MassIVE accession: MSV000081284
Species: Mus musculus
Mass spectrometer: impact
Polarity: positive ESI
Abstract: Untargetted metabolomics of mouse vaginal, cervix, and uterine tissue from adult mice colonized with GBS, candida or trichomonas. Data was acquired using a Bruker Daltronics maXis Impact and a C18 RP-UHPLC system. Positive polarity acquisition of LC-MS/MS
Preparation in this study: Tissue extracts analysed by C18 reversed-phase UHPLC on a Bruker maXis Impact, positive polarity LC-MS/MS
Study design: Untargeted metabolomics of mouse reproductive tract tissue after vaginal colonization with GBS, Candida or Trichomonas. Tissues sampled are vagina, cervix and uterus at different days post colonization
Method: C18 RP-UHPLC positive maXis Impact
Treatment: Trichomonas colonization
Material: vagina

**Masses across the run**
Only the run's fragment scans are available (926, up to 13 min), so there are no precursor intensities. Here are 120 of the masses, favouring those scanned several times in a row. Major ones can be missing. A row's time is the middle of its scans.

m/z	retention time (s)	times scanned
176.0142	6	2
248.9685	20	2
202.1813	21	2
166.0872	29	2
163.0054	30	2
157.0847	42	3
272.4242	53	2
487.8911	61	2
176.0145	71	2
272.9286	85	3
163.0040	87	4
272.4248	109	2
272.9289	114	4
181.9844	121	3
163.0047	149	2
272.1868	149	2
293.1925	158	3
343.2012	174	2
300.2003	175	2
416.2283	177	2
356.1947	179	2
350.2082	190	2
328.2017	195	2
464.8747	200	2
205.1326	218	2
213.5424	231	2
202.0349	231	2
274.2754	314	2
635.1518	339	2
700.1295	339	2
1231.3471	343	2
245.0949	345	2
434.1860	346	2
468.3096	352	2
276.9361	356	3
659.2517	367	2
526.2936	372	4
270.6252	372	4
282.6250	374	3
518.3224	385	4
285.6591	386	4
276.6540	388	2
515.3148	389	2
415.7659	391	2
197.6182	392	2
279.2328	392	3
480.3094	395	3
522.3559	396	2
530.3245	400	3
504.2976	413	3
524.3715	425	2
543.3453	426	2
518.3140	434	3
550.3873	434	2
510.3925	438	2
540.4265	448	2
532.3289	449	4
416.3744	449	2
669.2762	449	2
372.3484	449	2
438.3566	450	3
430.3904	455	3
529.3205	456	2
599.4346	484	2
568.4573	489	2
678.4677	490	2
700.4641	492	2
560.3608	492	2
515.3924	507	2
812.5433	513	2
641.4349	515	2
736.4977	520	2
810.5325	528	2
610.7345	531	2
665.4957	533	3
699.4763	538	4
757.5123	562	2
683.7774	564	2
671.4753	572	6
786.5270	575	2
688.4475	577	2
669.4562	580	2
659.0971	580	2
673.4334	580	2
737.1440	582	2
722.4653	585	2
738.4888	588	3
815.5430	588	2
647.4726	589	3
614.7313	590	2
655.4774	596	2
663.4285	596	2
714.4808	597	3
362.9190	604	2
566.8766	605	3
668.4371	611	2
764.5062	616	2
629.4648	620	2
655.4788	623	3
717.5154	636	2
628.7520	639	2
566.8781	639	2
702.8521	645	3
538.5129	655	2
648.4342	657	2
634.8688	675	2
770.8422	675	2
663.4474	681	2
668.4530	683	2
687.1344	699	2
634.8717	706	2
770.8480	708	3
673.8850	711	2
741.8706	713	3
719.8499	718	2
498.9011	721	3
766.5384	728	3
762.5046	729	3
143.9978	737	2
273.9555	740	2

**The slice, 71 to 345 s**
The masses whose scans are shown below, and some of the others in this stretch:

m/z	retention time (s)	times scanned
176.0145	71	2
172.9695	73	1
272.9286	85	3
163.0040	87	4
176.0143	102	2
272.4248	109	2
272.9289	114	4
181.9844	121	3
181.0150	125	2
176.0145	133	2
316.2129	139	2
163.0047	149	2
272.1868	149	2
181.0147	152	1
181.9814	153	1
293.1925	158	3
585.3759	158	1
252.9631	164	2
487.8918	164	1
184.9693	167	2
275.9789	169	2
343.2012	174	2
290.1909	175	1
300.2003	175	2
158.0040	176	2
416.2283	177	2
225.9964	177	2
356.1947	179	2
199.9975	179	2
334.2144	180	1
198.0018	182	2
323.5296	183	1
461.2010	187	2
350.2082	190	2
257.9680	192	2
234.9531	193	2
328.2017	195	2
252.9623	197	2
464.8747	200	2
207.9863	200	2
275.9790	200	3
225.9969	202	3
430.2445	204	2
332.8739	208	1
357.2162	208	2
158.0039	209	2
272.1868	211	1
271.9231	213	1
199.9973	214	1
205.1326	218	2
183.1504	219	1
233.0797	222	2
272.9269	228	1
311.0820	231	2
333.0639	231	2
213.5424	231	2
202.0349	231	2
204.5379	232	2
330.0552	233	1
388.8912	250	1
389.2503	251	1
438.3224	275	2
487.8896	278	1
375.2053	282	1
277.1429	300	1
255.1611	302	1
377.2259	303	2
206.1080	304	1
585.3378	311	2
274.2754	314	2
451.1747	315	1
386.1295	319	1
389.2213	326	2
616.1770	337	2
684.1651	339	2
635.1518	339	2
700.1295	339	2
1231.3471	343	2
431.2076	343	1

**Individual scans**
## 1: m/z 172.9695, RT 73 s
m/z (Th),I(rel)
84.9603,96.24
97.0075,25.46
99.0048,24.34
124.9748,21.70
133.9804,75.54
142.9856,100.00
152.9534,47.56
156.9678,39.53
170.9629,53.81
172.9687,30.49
Reads as inorganic or metal-containing ion.

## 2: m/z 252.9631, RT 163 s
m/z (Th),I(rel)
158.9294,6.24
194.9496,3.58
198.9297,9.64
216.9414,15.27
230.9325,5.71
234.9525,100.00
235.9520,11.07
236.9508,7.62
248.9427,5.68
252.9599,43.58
Reads as inorganic or metal-containing ion.

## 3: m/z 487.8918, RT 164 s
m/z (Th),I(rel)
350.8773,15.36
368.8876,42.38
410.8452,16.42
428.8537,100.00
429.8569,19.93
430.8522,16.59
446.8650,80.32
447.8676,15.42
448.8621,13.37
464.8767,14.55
Reads as inorganic or metal-containing ion.

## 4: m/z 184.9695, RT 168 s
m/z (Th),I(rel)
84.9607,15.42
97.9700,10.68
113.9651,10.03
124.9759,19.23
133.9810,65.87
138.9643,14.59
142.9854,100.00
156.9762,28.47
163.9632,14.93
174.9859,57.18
Reads as inorganic or metal-containing ion.

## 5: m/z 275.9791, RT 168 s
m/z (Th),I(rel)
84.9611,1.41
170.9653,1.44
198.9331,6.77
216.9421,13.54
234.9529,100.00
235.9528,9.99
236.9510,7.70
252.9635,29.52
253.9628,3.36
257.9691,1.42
Reads as inorganic or metal-containing ion.

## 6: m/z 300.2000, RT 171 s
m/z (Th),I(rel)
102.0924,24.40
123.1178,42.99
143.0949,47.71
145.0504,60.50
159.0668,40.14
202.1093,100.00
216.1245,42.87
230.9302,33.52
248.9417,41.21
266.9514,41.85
Tentative composition C12H30NO7+. The call may need more than this one scan.
Peak formulas, by exact mass: 123.1178 C9H15+ | 145.0504 C6H9O4+ | 159.0668 C7H11O4+ | 202.1093 C9H16NO4+ | 216.1245 C10H18NO4+

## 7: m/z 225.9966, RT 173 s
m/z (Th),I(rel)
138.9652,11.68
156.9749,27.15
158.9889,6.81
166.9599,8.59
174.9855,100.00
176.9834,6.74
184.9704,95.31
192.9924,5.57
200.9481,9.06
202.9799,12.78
Reads as inorganic or metal-containing ion.

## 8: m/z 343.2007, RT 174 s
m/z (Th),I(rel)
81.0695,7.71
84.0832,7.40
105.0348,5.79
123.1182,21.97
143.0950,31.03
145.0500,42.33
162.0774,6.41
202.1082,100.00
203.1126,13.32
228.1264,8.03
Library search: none. No confident formula.

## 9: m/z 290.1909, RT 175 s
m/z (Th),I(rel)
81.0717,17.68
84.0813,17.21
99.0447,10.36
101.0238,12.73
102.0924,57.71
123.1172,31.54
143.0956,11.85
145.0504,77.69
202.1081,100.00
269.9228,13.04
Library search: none. No confident formula.

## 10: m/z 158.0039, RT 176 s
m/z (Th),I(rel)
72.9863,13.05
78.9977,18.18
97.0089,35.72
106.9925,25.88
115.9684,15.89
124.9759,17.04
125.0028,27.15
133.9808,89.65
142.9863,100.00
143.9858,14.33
Reads as inorganic or metal-containing ion.

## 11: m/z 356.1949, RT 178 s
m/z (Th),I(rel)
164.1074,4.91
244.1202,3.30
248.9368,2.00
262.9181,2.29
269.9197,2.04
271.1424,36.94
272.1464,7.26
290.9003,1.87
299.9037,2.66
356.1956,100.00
Likely formula C18H27N3O3 ([M+Na]+, ion C18H27N3NaO3+). This ion alone may not settle the call.
Peak formulas, by exact mass: 164.1074 C10H14NO+ (C8H13N2NaO2 lost) | 271.1424 C14H20N2NaO2+ (C4H7NO lost) | 356.1956 precursor

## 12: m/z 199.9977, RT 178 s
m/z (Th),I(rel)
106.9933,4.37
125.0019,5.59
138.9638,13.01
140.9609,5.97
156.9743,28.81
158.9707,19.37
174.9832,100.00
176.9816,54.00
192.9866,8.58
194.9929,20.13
Reads as inorganic or metal-containing ion.

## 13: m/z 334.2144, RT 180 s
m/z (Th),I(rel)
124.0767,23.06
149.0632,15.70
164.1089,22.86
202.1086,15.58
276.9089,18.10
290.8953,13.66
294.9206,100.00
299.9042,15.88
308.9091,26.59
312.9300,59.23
Tentative composition C18H28N3O3+. This scan alone may not settle the call. Much of the strong signal is not assigned to this ion.

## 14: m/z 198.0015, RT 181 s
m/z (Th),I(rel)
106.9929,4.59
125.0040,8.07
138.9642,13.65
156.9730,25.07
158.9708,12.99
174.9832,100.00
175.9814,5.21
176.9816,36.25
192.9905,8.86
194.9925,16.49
Reads as inorganic or metal-containing ion.

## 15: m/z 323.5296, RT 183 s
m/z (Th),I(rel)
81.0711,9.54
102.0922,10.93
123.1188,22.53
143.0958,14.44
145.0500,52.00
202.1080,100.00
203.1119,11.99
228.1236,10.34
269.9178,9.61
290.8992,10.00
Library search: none. No confident formula.

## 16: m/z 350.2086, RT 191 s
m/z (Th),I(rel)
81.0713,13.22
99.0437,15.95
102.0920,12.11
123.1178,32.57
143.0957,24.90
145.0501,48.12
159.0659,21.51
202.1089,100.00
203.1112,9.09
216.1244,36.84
Likely formula C18H27N3O4 ([M+H]+, ion C18H28N3O4+). This scan alone may not settle the call.
Peak formulas, by exact mass: 81.0713 C6H9+ | 102.0920 C5H12NO+ | 123.1178 C9H15+ | 145.0501 C6H9O4+ | 159.0659 C7H11O4+ (C11H17N3 lost) | 202.1089 C9H16NO4+ (C9H12N2 lost) | 216.1244 C10H18NO4+ (C8H10N2 lost)
Possible structures for C18H27N3O4 [M+H]+ (probability): Leu-Ala-Phe, CC(C)CC(N)C(=O)NC(C)C(=O)NC(Cc1ccccc1)C(=O)O, p=0.06 | Phe-Ala-Ile, CCC(C)C(NC(=O)C(C)NC(=O)C(N)Cc1ccccc1)C(=O)O, p=0.06 | Phe-Ile-Ala, CCC(C)C(NC(=O)C(N)Cc1ccccc1)C(=O)NC(C)C(=O)O, p=0.04 | Ala-Phe-Leu, CC(C)CC(NC(=O)C(Cc1ccccc1)NC(=O)C(C)N)C(=O)O, p=0.04 | Phe-Leu-Ala, CC(C)CC(NC(=O)C(N)Cc1ccccc1)C(=O)NC(C)C(=O)O, p=0.04 | something else, p=0.76

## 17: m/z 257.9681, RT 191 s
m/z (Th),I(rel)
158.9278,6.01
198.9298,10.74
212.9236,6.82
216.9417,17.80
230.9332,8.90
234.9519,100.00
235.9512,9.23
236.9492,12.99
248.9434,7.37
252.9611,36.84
Reads as inorganic or metal-containing ion.

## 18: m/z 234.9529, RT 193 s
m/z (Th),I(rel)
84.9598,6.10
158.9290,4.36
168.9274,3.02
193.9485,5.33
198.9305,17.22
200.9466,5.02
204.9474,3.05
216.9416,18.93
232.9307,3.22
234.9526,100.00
Reads as inorganic or metal-containing ion.

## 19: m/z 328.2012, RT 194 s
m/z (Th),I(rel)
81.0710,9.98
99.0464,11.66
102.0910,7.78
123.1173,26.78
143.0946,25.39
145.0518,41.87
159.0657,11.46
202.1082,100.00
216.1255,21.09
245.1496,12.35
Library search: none. No confident formula.

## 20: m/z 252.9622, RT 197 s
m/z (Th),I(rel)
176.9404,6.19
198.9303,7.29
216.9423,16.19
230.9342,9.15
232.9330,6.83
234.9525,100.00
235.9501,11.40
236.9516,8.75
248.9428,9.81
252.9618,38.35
Reads as inorganic or metal-containing ion.

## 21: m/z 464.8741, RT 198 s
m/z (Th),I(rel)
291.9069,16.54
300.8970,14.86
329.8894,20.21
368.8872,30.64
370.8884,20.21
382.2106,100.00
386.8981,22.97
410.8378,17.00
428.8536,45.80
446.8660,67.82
Reads as inorganic or metal-containing ion.

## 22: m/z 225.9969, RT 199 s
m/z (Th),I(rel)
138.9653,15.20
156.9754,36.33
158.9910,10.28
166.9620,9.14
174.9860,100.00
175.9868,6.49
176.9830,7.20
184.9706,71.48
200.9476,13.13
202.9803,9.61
Reads as inorganic or metal-containing ion.

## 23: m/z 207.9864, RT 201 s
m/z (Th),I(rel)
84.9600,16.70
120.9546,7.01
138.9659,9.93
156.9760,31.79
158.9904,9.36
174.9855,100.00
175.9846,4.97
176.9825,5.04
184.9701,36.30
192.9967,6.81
Reads as inorganic or metal-containing ion.

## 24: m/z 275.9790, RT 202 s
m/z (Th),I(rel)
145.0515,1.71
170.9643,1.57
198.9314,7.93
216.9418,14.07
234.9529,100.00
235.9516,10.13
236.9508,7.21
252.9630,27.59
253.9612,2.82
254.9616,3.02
Reads as inorganic or metal-containing ion.

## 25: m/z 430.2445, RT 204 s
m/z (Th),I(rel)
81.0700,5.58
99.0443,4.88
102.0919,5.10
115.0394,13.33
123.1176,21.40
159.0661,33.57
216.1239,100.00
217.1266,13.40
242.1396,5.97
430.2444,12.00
[M+H]+ of C21H35NO8, probably COC(=O)CCC(=O)OCCN1C(C)(C)CC(OC(=O)CCC(=O)OC)CC1(C)C. Class: Carboxylic acids and derivatives.
Peak formulas, by exact mass: 81.0700 C6H9+ | 99.0443 C5H7O2+ | 102.0919 C5H12NO+ | 115.0394 C5H7O3+ (*C(=O)CCC(=O)OC) | 123.1176 C9H15+ | 159.0661 C7H11O4+ (*CCOC(=O)CCC(=O)OC) | 216.1239 C10H18NO4+ | 242.1396 C12H20NO4+ (C9H16O4 lost) | 430.2444 precursor
Possible structures for C21H35NO8 [M+H]+ (probability): COC(=O)CCC(=O)OCCN1C(C)(C)CC(OC(=O)CCC(=O)OC)CC1(C)C, p=0.78 | something else, p=0.22

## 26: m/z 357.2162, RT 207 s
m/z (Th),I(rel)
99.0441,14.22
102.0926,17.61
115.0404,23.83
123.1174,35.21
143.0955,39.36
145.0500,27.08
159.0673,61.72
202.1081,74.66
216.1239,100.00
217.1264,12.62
Probably not a sample metabolite as such: magnesium adduct ion, MgC17H34N2O2Cl+.

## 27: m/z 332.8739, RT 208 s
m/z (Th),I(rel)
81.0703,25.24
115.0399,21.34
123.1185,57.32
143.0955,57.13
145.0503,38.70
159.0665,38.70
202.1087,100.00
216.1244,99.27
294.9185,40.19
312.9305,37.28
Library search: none. No confident formula.

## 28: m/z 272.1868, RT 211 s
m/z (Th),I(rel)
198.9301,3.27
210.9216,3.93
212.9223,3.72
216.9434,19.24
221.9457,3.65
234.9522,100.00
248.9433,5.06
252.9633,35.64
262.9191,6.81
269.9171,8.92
Reads as inorganic or metal-containing ion.

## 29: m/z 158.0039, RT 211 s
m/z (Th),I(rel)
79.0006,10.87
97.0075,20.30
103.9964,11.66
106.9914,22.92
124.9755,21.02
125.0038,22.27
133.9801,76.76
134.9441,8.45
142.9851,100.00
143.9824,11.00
Reads as inorganic or metal-containing ion.

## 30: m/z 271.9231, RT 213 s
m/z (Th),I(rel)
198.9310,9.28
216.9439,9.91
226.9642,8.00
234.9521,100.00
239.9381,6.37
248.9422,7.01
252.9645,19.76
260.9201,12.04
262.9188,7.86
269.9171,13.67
Reads as inorganic or metal-containing ion.

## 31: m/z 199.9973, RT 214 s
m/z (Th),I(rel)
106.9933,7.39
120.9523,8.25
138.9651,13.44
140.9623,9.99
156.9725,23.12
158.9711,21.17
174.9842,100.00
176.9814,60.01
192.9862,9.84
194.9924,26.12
Reads as inorganic or metal-containing ion.

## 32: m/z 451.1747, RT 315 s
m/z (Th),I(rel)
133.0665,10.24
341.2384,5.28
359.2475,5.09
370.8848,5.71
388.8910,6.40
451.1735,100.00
Tentative composition C24H28NaO7+. This ion alone may not settle the call.

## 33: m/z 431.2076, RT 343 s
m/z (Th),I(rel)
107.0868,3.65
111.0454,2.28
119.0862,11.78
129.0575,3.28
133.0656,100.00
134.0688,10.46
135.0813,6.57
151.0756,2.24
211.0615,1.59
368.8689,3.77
Likely formula C24H30O7 ([M+H]+, ion C24H31O7+). Class: Benzene and substituted derivatives.
Peak formulas, by exact mass: 119.0862 C9H11+ | 133.0656 C9H9O+ | 135.0813 C9H11O+

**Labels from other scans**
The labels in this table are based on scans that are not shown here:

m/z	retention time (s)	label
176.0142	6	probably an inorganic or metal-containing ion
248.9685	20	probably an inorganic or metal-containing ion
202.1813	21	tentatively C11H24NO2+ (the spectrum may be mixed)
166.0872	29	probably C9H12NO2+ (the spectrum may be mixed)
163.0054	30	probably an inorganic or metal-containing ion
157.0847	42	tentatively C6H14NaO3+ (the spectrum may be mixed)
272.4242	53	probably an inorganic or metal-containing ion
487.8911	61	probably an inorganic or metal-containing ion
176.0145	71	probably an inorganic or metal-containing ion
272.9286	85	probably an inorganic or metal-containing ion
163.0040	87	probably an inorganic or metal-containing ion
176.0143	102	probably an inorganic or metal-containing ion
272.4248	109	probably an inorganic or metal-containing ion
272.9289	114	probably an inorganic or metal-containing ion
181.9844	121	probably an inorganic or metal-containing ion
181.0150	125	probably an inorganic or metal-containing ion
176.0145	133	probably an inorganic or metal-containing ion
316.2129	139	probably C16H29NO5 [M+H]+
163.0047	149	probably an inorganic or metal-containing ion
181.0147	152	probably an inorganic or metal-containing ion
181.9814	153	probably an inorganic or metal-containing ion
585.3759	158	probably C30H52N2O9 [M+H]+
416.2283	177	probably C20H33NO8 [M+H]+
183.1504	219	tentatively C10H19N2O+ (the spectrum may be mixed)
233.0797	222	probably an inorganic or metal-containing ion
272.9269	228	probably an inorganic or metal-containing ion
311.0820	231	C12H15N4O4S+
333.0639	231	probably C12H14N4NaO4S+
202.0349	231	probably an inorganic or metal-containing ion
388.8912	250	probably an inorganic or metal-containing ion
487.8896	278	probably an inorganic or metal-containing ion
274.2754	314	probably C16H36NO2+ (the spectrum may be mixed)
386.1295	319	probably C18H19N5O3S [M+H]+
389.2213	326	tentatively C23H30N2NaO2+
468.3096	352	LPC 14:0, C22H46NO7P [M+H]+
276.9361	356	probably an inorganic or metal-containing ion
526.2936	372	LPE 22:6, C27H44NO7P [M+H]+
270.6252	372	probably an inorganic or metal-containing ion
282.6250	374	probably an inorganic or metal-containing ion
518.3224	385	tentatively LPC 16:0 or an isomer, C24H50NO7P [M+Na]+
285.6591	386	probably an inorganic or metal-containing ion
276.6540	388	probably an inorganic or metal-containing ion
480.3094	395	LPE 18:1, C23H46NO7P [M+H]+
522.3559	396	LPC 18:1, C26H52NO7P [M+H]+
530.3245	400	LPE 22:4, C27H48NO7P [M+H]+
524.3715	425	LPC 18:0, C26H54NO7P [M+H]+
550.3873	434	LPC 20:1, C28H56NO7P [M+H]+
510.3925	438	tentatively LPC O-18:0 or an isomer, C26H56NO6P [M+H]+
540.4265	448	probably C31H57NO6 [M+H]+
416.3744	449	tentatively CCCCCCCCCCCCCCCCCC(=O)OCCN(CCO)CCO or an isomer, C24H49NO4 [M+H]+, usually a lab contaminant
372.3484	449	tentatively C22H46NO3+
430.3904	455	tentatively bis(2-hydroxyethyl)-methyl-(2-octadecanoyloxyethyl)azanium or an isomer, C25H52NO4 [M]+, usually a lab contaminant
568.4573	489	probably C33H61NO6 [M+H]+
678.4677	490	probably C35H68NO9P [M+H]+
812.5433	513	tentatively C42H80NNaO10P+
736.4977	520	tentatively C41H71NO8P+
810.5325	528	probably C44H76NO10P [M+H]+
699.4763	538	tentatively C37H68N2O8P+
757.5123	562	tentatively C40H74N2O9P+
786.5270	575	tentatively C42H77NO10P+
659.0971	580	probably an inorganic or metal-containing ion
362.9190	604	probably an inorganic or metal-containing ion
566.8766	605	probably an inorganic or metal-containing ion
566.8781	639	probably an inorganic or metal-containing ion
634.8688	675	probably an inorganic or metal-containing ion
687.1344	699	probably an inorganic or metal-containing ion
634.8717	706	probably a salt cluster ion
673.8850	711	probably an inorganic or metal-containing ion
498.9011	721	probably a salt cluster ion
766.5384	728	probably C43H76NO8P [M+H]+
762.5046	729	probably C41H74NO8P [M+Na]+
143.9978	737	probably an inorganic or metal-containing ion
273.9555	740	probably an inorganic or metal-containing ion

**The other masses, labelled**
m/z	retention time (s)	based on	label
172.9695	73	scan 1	probably an inorganic or metal-containing ion
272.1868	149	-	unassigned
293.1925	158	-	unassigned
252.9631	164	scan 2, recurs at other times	probably an inorganic or metal-containing ion (perhaps background, or a peak's tail)
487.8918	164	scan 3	probably an inorganic or metal-containing ion
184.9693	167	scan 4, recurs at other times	probably an inorganic or metal-containing ion (perhaps background, or a peak's tail)
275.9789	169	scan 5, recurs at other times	probably an inorganic or metal-containing ion (perhaps background, or a peak's tail)
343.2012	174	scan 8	unassigned
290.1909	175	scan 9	unassigned
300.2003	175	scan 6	tentatively C12H30NO7+
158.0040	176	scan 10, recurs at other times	probably an inorganic or metal-containing ion (perhaps background, or a peak's tail)
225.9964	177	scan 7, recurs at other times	probably an inorganic or metal-containing ion (perhaps background, or a peak's tail)
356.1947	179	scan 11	probably C18H27N3O3 [M+Na]+
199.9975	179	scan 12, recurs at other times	probably an inorganic or metal-containing ion (perhaps background, or a peak's tail)
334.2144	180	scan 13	tentatively C18H28N3O3+ (the spectrum may be mixed)
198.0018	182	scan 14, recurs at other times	probably an inorganic or metal-containing ion (perhaps background, or a peak's tail)
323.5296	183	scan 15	unassigned
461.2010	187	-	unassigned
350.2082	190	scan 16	probably C18H27N3O4 [M+H]+
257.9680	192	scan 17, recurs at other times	probably an inorganic or metal-containing ion (perhaps background, or a peak's tail)
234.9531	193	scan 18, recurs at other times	probably an inorganic or metal-containing ion (perhaps background, or a peak's tail)
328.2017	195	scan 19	unassigned
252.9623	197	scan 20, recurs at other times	probably an inorganic or metal-containing ion (perhaps background, or a peak's tail)
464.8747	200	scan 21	probably an inorganic or metal-containing ion
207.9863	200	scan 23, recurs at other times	probably an inorganic or metal-containing ion (perhaps background, or a peak's tail)
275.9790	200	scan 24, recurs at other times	probably an inorganic or metal-containing ion (perhaps background, or a peak's tail)
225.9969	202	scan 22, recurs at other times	probably an inorganic or metal-containing ion (perhaps background, or a peak's tail)
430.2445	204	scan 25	likely COC(=O)CCC(=O)OCCN1C(C)(C)CC(OC(=O)CCC(=O)OC)CC1(C)C, C21H35NO8 [M+H]+, usually a lab contaminant
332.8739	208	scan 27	unassigned
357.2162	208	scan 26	probably a magnesium adduct ion
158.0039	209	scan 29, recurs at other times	probably an inorganic or metal-containing ion (perhaps background, or a peak's tail)
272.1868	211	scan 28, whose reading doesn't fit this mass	unassigned
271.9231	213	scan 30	probably an inorganic or metal-containing ion
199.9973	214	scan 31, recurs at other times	probably an inorganic or metal-containing ion (perhaps background, or a peak's tail)
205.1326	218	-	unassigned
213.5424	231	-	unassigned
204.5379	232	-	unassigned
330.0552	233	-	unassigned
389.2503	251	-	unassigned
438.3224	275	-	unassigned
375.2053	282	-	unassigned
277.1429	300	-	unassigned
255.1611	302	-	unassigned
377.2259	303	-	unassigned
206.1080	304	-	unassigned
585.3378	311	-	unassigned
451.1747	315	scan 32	tentatively C24H28NaO7+
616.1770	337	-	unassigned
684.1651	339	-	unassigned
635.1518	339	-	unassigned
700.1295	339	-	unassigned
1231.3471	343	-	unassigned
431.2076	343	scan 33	probably C24H30O7 [M+H]+
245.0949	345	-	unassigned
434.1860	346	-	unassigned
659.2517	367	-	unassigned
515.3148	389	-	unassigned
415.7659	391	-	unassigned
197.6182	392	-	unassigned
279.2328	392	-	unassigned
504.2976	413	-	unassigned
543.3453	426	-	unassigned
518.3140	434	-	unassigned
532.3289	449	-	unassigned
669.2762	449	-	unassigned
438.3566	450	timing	probably [M+Na]+ of the molecule that gives 416.3744 (tentatively CCCCCCCCCCCCCCCCCC(=O)OCCN(CCO)CCO or an isomer), usually a lab contaminant
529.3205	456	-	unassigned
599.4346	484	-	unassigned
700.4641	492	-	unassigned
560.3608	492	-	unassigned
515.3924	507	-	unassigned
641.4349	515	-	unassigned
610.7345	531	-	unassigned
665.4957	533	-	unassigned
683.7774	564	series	likely an ethoxylated polymer, one of a series with steps of C2H4O
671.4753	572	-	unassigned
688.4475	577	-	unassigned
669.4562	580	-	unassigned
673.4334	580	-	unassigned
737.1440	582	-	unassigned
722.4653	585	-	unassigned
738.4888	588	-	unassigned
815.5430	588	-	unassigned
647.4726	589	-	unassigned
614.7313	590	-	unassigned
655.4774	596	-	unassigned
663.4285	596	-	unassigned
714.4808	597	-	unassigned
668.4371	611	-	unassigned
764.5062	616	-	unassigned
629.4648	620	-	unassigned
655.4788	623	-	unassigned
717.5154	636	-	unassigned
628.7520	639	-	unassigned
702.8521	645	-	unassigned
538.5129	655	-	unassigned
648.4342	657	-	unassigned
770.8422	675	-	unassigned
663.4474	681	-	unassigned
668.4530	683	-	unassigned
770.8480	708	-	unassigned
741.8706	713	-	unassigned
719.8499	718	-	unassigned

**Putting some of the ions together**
- At 449 s, 2 masses probably come from one molecule, tentatively CCCCCCCCCCCCCCCCCC(=O)OCCN(CCO)CCO or an isomer (C24H49NO4), usually a lab contaminant: 416.3744 [M+H]+ and 438.3566 [M+Na]+.